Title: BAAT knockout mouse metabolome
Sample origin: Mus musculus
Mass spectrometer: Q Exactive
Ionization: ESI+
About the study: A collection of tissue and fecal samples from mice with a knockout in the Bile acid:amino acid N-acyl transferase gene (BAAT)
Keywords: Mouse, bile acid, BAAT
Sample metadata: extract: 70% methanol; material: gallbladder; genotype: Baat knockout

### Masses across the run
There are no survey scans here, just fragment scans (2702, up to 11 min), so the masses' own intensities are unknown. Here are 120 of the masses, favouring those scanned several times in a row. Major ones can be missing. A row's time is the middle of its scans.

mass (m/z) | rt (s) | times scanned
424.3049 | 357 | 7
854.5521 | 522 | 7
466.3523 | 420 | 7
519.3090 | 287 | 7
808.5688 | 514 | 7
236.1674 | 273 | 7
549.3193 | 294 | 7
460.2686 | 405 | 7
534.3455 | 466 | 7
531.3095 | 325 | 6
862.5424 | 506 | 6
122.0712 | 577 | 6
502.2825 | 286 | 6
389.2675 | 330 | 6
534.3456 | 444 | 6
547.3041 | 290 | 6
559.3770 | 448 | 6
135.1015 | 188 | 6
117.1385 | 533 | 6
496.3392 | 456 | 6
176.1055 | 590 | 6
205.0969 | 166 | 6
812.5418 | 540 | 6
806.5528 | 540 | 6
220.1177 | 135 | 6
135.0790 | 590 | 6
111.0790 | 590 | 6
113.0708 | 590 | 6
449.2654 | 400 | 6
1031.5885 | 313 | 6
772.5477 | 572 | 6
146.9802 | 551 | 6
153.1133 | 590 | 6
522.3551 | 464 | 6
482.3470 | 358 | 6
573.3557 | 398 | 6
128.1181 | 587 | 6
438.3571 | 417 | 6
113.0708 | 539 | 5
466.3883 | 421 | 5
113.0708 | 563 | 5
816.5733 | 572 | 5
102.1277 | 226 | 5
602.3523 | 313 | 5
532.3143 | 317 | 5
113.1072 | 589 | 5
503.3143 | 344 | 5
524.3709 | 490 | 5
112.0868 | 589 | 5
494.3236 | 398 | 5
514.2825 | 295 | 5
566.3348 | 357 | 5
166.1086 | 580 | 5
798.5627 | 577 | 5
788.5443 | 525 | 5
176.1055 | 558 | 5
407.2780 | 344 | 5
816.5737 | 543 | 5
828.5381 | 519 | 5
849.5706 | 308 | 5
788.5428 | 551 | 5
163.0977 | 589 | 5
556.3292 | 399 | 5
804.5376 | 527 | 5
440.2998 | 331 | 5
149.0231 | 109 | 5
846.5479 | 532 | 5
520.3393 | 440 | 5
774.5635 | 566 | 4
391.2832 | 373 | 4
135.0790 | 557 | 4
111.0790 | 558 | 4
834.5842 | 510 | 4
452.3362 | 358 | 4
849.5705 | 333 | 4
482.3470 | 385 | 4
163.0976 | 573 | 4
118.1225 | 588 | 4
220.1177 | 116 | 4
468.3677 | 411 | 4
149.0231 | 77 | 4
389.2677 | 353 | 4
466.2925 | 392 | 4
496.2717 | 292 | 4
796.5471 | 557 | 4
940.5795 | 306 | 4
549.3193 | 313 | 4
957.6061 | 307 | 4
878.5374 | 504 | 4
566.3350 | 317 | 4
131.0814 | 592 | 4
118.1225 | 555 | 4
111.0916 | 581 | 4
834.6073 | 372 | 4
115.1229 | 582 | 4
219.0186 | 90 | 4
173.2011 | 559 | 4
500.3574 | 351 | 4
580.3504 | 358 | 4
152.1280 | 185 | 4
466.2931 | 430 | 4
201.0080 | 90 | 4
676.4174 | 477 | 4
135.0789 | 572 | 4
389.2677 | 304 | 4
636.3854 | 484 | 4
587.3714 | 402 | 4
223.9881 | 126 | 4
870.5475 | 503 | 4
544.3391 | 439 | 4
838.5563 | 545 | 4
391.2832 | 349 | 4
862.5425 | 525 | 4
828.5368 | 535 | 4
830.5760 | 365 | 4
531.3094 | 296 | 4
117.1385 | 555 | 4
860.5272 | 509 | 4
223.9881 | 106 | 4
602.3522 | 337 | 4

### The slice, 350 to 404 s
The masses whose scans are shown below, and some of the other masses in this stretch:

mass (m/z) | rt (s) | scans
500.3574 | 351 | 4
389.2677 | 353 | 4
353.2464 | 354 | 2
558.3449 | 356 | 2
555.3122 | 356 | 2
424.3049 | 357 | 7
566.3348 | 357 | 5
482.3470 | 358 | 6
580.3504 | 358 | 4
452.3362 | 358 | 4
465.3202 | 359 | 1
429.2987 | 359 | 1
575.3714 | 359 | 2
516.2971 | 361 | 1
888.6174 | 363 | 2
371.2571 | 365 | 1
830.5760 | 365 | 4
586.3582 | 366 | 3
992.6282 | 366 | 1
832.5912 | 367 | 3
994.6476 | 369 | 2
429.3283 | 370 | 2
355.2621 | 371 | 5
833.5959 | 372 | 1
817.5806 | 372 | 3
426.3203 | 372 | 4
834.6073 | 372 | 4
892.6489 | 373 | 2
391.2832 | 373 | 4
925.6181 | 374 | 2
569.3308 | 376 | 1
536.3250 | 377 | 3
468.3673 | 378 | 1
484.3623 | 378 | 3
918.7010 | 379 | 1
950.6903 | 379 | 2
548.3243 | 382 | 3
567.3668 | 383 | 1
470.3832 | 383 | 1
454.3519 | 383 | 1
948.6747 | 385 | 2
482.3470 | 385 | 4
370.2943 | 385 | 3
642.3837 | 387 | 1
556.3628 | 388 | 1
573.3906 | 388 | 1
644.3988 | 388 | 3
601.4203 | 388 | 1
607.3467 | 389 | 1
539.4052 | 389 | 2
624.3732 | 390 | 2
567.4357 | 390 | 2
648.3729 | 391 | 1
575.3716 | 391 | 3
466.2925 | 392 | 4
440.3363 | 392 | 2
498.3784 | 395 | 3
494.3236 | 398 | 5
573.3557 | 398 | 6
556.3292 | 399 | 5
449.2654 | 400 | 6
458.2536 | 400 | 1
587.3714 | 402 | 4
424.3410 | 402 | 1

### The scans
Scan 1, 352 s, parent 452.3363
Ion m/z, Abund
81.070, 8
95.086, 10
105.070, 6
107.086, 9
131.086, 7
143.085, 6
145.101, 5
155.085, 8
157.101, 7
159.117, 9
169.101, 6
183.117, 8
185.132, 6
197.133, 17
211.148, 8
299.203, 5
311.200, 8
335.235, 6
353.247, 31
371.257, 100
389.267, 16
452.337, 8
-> The ion is C26H46NO5+. Class: Steroids and steroid derivatives.

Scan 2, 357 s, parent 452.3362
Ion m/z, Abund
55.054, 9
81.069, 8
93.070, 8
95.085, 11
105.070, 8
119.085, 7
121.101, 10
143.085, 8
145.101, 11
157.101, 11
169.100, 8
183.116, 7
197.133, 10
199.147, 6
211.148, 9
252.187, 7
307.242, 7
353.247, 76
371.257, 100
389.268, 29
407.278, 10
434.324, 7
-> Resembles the [M+NH4]+ spectrum of 3-Dehydrocholic acid (CC(CCC(=O)O)C1CCC2C3C(O)CC4CC(=O)CCC4(C)C3CC(O)C12C, m/z 424.3057); the precursor differs by +C2H4. Formula C26H42O5, [M+NH4]+. The link is tentative.

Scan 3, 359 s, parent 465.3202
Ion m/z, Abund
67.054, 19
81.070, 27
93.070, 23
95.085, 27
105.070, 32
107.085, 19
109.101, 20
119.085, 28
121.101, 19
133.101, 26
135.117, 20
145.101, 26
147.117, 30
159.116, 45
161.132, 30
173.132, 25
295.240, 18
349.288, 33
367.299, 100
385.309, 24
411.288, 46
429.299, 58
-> Ion C27H45O6+, likely [M+H]+ of C27H44O6; structure open. Class: Steroids and steroid derivatives.

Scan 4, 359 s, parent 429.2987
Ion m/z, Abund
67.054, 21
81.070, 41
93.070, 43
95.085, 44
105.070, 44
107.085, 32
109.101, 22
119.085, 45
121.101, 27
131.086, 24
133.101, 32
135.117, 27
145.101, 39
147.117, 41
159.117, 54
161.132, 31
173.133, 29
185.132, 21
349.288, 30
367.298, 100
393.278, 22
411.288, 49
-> Appears at about the same time as scan 3, and together they fit one molecule, C27H44O6, as [M+H]+ there and [M+H-2H2O]+ here. So this ion is probably C27H41O4+.

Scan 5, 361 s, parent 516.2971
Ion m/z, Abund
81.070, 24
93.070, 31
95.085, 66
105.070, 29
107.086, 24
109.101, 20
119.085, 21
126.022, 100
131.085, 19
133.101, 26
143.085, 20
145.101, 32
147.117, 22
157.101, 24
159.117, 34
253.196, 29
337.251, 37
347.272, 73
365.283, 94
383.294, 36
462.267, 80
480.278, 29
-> Level 3: C26H45NO7S | [M+H]+ | Taurocholic acid or isomer | CC(CCC(=O)NCCS(=O)(=O)O)C1CCC2C3C(O)CC4CC(O)CCC4(C)C3CC(O)C12C. Class: Lipids and lipid-like molecules / Steroids and steroid derivatives.

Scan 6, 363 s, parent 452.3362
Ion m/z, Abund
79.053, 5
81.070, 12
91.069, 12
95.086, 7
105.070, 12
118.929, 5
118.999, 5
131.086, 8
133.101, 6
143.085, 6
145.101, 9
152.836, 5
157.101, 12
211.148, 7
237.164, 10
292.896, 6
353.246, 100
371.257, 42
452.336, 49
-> Tentative composition C26H46NO5+.

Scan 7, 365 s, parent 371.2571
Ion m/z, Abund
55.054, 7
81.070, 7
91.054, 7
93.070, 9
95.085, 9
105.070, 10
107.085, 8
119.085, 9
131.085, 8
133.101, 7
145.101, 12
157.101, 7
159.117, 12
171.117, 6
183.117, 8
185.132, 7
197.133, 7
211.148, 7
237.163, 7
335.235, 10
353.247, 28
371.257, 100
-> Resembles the [M+H-H2O]+ spectrum of Gitoxigenin (CC12CCC(O)CC1CCC1C2CCC2(C)C(C3=CC(=O)OC3)C(O)CC12O, m/z 373.2373); the precursor differs by +CH2 -O. That gives C24H35O3+. The scaffold is a hypothesis.

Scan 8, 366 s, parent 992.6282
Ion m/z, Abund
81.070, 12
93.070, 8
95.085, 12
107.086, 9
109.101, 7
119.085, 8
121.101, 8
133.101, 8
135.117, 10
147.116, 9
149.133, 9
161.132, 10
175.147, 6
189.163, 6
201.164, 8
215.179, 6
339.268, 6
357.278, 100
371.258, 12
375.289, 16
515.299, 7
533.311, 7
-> Low-mass fragments fit 161.132 C12H17+, 147.116 C11H15+, 135.117 C10H15+, 95.085 C7H11+, 81.070 C6H9+.

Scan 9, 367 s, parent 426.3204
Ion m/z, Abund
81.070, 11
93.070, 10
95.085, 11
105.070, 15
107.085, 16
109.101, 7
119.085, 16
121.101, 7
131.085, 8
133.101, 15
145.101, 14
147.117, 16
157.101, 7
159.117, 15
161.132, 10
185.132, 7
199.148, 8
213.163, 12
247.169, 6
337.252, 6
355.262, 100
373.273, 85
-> Neutral formula C24H40O5 ([M+NH4]+); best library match cholic acid, SMILES CC(CCC(=O)O)C1CCC2C3C(O)CC4CC(O)CCC4(C)C3CC(O)C12C. Belongs to Steroids and steroid derivatives.

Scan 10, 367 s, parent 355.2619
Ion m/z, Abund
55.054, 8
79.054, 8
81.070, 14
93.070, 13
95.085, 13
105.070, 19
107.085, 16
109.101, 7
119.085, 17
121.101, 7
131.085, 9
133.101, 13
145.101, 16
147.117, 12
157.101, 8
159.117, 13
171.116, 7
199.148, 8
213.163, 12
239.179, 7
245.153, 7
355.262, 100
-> The ion is C24H35O2+. Class: Steroids and steroid derivatives. May be an in-source fragment.

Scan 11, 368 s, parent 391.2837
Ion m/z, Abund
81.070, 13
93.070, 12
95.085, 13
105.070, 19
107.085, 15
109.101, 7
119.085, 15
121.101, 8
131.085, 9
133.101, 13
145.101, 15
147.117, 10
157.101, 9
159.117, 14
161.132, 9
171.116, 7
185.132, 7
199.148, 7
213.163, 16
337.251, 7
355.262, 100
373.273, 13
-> Level 2: cholic acid | C24H40O5 | [M+H-H2O]+ | CC(CCC(=O)O)C1CCC2C3C(O)CC4CC(O)CCC4(C)C3CC(O)C12C

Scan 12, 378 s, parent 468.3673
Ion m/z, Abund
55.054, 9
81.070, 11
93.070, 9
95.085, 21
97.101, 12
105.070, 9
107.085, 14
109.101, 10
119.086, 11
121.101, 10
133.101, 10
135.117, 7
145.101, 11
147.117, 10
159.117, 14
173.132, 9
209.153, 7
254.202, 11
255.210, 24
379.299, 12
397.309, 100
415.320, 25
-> [M+NH4]+ of C27H46O5. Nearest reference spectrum trihydroxycholestanoic acid, CC(CCCC(C)C1CCC2C3C(O)CC4CC(O)CCC4(C)C3CC(O)C12C)C(=O)O; the fit is partial, so an isomer is as likely. Ambiguous: CCC1C(O)C2C(CC(O)C3(C)C(C(C)CC(C)C(=O)O)CCC23)C2(C)CCC(O)CC12 fits too.

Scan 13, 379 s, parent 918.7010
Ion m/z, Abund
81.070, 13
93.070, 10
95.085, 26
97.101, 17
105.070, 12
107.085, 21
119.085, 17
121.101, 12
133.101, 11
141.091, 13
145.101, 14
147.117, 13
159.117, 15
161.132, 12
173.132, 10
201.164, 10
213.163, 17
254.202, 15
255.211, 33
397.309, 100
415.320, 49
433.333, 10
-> Comes out with scan 12, and the two masses fit one molecule, C27H46O5, as [M+NH4]+ there and [2M+NH4]+ here. [2M+NH4]+ of C27H46O5; a weak lead is trihydroxycholestanoic acid, CC(CCCC(C)C1CCC2C3C(O)CC4CC(O)CCC4(C)C3CC(O)C12C)C(=O)O or something close to it. Class: Steroids and steroid derivatives. Another ion of the same compound would help confirm this.

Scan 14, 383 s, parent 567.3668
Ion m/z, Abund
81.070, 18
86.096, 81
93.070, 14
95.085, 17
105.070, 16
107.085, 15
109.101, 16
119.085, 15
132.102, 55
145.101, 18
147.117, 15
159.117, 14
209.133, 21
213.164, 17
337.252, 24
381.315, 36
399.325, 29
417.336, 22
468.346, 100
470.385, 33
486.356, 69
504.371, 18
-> The ion is C27H55N2O8S+. Another ion of the same compound would help confirm this.

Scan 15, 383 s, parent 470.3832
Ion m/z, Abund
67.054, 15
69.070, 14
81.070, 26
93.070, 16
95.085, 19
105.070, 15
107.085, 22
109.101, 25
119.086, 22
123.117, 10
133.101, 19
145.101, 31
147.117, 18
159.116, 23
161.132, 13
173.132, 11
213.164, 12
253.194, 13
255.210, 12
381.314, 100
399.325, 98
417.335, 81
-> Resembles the [M+NH4]+ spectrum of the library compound (CCC1C(O)C2C(CC(O)C3(C)C(C(C)CC(C)C(=O)O)CCC23)C2(C)CCC(O)CC12, m/z 468.3684); the precursor differs by +H2. That gives C27H48O5 ([M+NH4]+). Probably two more hydrogens (a reduced form); the site is not known. The formula is firmer than the structure.

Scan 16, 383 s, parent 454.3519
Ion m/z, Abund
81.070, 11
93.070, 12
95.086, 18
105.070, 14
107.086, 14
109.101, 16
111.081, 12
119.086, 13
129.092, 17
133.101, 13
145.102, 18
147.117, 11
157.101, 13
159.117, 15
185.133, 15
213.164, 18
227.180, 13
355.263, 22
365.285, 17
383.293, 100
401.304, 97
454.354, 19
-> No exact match. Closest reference: trihydroxycholestanoic acid, CC(CCCC(C)C1CCC2C3C(O)CC4CC(O)CCC4(C)C3CC(O)C12C)C(=O)O ([M+NH4]+ 468.3684), shifted by -14.0157 (-CH2). Likely C26H44O5, observed as [M+NH4]+. The formula is firmer than the structure.

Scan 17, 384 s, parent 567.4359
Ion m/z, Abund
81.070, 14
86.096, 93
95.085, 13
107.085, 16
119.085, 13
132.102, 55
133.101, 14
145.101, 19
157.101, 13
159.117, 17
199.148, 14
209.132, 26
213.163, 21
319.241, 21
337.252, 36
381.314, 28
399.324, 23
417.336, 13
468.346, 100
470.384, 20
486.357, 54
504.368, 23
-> Ion C32H59N2O6+, likely [M+NH4]+ of C32H55NO6; structure open. Class: Steroids and steroid derivatives.

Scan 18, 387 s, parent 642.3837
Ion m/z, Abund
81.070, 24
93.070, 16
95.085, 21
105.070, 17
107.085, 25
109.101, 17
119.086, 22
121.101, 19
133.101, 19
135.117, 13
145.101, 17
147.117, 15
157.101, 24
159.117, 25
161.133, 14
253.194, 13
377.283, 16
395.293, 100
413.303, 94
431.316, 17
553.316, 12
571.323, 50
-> Ion C33H56NO11+, likely [M+NH4]+ of C33H52O11; structure open. Class: Steroids and steroid derivatives.

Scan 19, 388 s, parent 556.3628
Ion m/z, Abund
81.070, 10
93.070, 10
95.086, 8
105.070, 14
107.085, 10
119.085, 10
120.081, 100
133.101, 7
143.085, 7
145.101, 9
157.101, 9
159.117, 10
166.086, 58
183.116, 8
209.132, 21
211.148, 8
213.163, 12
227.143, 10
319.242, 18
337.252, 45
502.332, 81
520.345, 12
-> Putatively Phe-CA (C33H49NO6, [M+H]+): CC(CCC(=O)NC(Cc1ccccc1)C(=O)O)C1CCC2C3C(O)CC4CC(O)CCC4(C)C3CC(O)C12C

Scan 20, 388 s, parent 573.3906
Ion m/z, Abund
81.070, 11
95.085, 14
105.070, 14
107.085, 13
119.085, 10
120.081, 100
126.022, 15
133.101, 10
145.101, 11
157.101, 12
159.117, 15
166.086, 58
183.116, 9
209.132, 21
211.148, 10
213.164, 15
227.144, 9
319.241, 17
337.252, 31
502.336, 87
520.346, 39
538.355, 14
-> Elutes with scan 19, and the two masses fit one molecule, C33H49NO6, as [M+H]+ there and [M+NH4]+ here. So this ion is probably C33H53N2O6+.
Possible structures for C33H49NO6 [M+NH4]+ (probability):
- 0.20 Phe-CA, CC(CCC(=O)NC(Cc1ccccc1)C(=O)O)C1CCC2C3C(O)CC4CC(O)CCC4(C)C3CC(O)C12C
- 0.16 Phe-gMCA, CC(CCC(=O)NC(Cc1ccccc1)C(=O)O)C1CCC2C3C(O)C(O)C4CC(O)CCC4(C)C3CCC12C (in silico)
- 0.64 not listed

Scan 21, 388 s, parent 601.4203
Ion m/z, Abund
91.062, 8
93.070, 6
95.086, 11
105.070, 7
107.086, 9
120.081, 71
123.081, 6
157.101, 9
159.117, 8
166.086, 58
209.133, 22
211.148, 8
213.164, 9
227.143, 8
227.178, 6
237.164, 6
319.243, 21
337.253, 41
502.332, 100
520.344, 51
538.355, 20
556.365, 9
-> Ion C35H57N2O6+, likely [M+NH4]+ of C35H53NO6; structure open. Class: Steroids and steroid derivatives.
Possible structures for C35H53NO6 [M+NH4]+ (probability):
- 0.12 CCOC(=O)C(Cc1ccccc1)NC(=O)CCC(C)C1CCC2C3C(O)CC4CC(O)CCC4(C)C3CC(O)C12C
- 0.88 not listed

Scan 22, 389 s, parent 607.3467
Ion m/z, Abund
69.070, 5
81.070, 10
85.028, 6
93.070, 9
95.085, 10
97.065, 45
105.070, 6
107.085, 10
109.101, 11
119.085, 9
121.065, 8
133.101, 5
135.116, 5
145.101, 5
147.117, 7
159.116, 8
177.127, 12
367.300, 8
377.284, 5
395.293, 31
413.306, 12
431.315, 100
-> Appears at about the same time as scan 18, and the two masses fit one molecule, C33H52O11, as [M+NH4]+ there and [M+H-H2O]+ here. So this ion is probably C33H51O10+.

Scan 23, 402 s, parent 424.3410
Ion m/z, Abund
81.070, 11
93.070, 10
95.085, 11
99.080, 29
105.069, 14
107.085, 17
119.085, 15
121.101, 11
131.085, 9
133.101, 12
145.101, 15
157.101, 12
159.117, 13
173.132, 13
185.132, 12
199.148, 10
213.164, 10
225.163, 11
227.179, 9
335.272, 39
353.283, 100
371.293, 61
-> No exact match. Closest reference: a known compound, CCC1C(O)C2C(CC(O)C3(C)C(C(C)CC(C)C(=O)O)CCC23)C2(C)CCC(O)CC12 ([M+NH4]+ 468.3684), shifted by -44.0262 (-C2H4O). Likely C25H42O4, observed as [M+NH4]+. The scaffold is a hypothesis.

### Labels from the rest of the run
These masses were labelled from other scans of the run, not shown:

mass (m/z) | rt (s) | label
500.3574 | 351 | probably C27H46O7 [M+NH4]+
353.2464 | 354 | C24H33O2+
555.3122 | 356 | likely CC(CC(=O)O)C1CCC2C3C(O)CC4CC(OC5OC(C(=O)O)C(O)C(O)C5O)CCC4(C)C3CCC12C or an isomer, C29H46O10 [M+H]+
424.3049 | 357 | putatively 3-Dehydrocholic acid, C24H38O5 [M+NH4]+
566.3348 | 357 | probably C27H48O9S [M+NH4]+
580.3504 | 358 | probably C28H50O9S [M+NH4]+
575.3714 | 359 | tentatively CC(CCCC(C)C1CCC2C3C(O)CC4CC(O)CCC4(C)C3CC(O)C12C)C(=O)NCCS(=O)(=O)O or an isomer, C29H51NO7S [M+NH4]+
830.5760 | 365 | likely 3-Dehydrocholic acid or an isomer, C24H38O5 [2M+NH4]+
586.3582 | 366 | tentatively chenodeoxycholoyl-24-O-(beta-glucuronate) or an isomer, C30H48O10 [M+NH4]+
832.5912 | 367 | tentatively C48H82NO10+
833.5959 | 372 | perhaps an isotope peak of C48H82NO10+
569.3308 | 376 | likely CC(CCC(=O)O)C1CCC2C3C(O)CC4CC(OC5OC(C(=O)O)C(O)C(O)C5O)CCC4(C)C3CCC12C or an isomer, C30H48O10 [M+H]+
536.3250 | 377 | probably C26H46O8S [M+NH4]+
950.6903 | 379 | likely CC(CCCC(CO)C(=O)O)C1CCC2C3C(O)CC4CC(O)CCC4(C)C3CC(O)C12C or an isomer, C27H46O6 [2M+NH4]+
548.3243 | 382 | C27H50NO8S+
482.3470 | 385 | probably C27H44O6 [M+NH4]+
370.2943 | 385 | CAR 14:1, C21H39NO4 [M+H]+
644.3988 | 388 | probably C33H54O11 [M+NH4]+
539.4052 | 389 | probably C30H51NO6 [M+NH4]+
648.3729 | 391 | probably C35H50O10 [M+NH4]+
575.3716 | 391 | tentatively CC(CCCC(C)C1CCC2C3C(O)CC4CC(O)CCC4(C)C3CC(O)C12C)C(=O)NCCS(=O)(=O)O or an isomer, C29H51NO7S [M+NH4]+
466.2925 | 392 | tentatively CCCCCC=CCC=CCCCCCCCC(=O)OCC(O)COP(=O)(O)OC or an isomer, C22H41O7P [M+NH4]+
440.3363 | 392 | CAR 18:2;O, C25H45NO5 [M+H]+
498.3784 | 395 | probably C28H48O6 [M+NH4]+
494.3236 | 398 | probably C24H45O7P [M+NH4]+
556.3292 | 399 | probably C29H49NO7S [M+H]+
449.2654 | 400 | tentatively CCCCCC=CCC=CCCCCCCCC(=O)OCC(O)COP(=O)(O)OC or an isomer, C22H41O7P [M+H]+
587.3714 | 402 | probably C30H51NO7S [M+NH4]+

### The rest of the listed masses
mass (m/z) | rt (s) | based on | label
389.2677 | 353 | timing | probably [M+H-H2O]+ of the molecule that gives 424.3049 (putatively 3-Dehydrocholic acid)
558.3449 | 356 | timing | probably [M+H]+ of the molecule that gives 575.3714 (C29H51NO7S)
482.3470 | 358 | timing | probably [M+NH4]+ of the molecule that gives 465.3202 (C27H44O6)
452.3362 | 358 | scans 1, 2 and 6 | probably C26H42O5 [M+NH4]+
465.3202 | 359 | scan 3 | probably C27H44O6 [M+H]+
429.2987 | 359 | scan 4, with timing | probably [M+H-2H2O]+ of the molecule that gives 465.3202 (C27H44O6)
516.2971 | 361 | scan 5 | tentatively Taurocholic acid or an isomer, C26H45NO7S [M+H]+
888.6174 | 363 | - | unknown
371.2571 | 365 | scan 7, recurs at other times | C24H35O3+ (perhaps background, or a peak's tail)
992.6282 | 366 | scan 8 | unknown
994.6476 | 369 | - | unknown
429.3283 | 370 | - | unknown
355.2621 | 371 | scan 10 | C24H35O2+
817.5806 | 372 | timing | probably [2M+H]+ of the molecule that gives 391.2832 (putatively cholic acid)
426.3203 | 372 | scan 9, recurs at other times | putatively cholic acid, C24H40O5 [M+NH4]+ (perhaps background, or a peak's tail)
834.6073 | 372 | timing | probably [2M+NH4]+ of the molecule that gives 391.2832 (putatively cholic acid)
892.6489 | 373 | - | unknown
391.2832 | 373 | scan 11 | putatively cholic acid, C24H40O5 [M+H-H2O]+
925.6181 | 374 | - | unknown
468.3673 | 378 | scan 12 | tentatively trihydroxycholestanoic acid or an isomer, C27H46O5 [M+NH4]+
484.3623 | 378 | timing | probably [M+NH4]+ of the molecule that gives 950.6903 (C27H46O6)
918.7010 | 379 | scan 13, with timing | probably [2M+NH4]+ of the molecule that gives 468.3673 (tentatively trihydroxycholestanoic acid or an isomer)
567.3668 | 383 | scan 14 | probably C27H55N2O8S+
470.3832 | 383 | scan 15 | probably C27H48O5 [M+NH4]+
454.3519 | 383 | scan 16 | probably C26H44O5 [M+NH4]+
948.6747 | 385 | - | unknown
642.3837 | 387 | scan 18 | probably C33H52O11 [M+NH4]+
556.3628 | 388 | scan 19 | putatively Phe-CA, C33H49NO6 [M+H]+
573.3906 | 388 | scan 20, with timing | probably [M+NH4]+ of the molecule that gives 556.3628 (putatively Phe-CA)
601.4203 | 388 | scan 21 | probably C35H53NO6 [M+NH4]+
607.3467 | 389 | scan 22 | probably C33H50O10 [M+H]+
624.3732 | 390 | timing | probably [M+NH4]+ of the molecule that gives 607.3467 (C33H50O10)
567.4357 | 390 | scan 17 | probably C32H55NO6 [M+NH4]+
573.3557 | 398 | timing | probably [M+NH4]+ of the molecule that gives 556.3292 (C29H49NO7S)
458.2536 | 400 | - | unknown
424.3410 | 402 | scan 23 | probably C25H42O4 [M+NH4]+

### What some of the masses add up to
- At 357 s, 2 masses probably come from one molecule, putatively 3-Dehydrocholic acid (C24H38O5): 424.3049 [M+NH4]+ and 389.2677 [M+H-H2O]+.
- At 359 s, 3 masses probably come from one molecule, C27H44O6: 465.3202 [M+H]+, 482.3470 [M+NH4]+ and 429.2987 [M+H-2H2O]+.
- At 359 s, 2 masses probably come from one molecule, tentatively CC(CCCC(C)C1CCC2C3C(O)CC4CC(O)CCC4(C)C3CC(O)C12C)C(=O)NCCS(=O)(=O)O or an isomer (C29H51NO7S): 575.3714 [M+NH4]+ and 558.3449 [M+H]+.
- At 373 s, 3 masses probably come from one molecule, putatively cholic acid (C24H40O5): 391.2832 [M+H-H2O]+, 817.5806 [2M+H]+ and 834.6073 [2M+NH4]+.
- At 378 s, 2 masses probably come from one molecule, tentatively trihydroxycholestanoic acid or an isomer (C27H46O5): 468.3673 [M+NH4]+ and 918.7010 [2M+NH4]+.
- At 379 s, 2 masses probably come from one molecule, likely CC(CCCC(CO)C(=O)O)C1CCC2C3C(O)CC4CC(O)CCC4(C)C3CC(O)C12C or an isomer (C27H46O6): 950.6903 [2M+NH4]+ and 484.3623 [M+NH4]+.
- At 388 s, 2 masses probably come from one molecule, putatively Phe-CA (C33H49NO6): 556.3628 [M+H]+ and 573.3906 [M+NH4]+.
- At 389 s, 2 masses probably come from one molecule, C33H50O10: 607.3467 [M+H]+ and 624.3732 [M+NH4]+.
- At 399 s, 2 masses probably come from one molecule, C29H49NO7S: 556.3292 [M+H]+ and 573.3557 [M+NH4]+.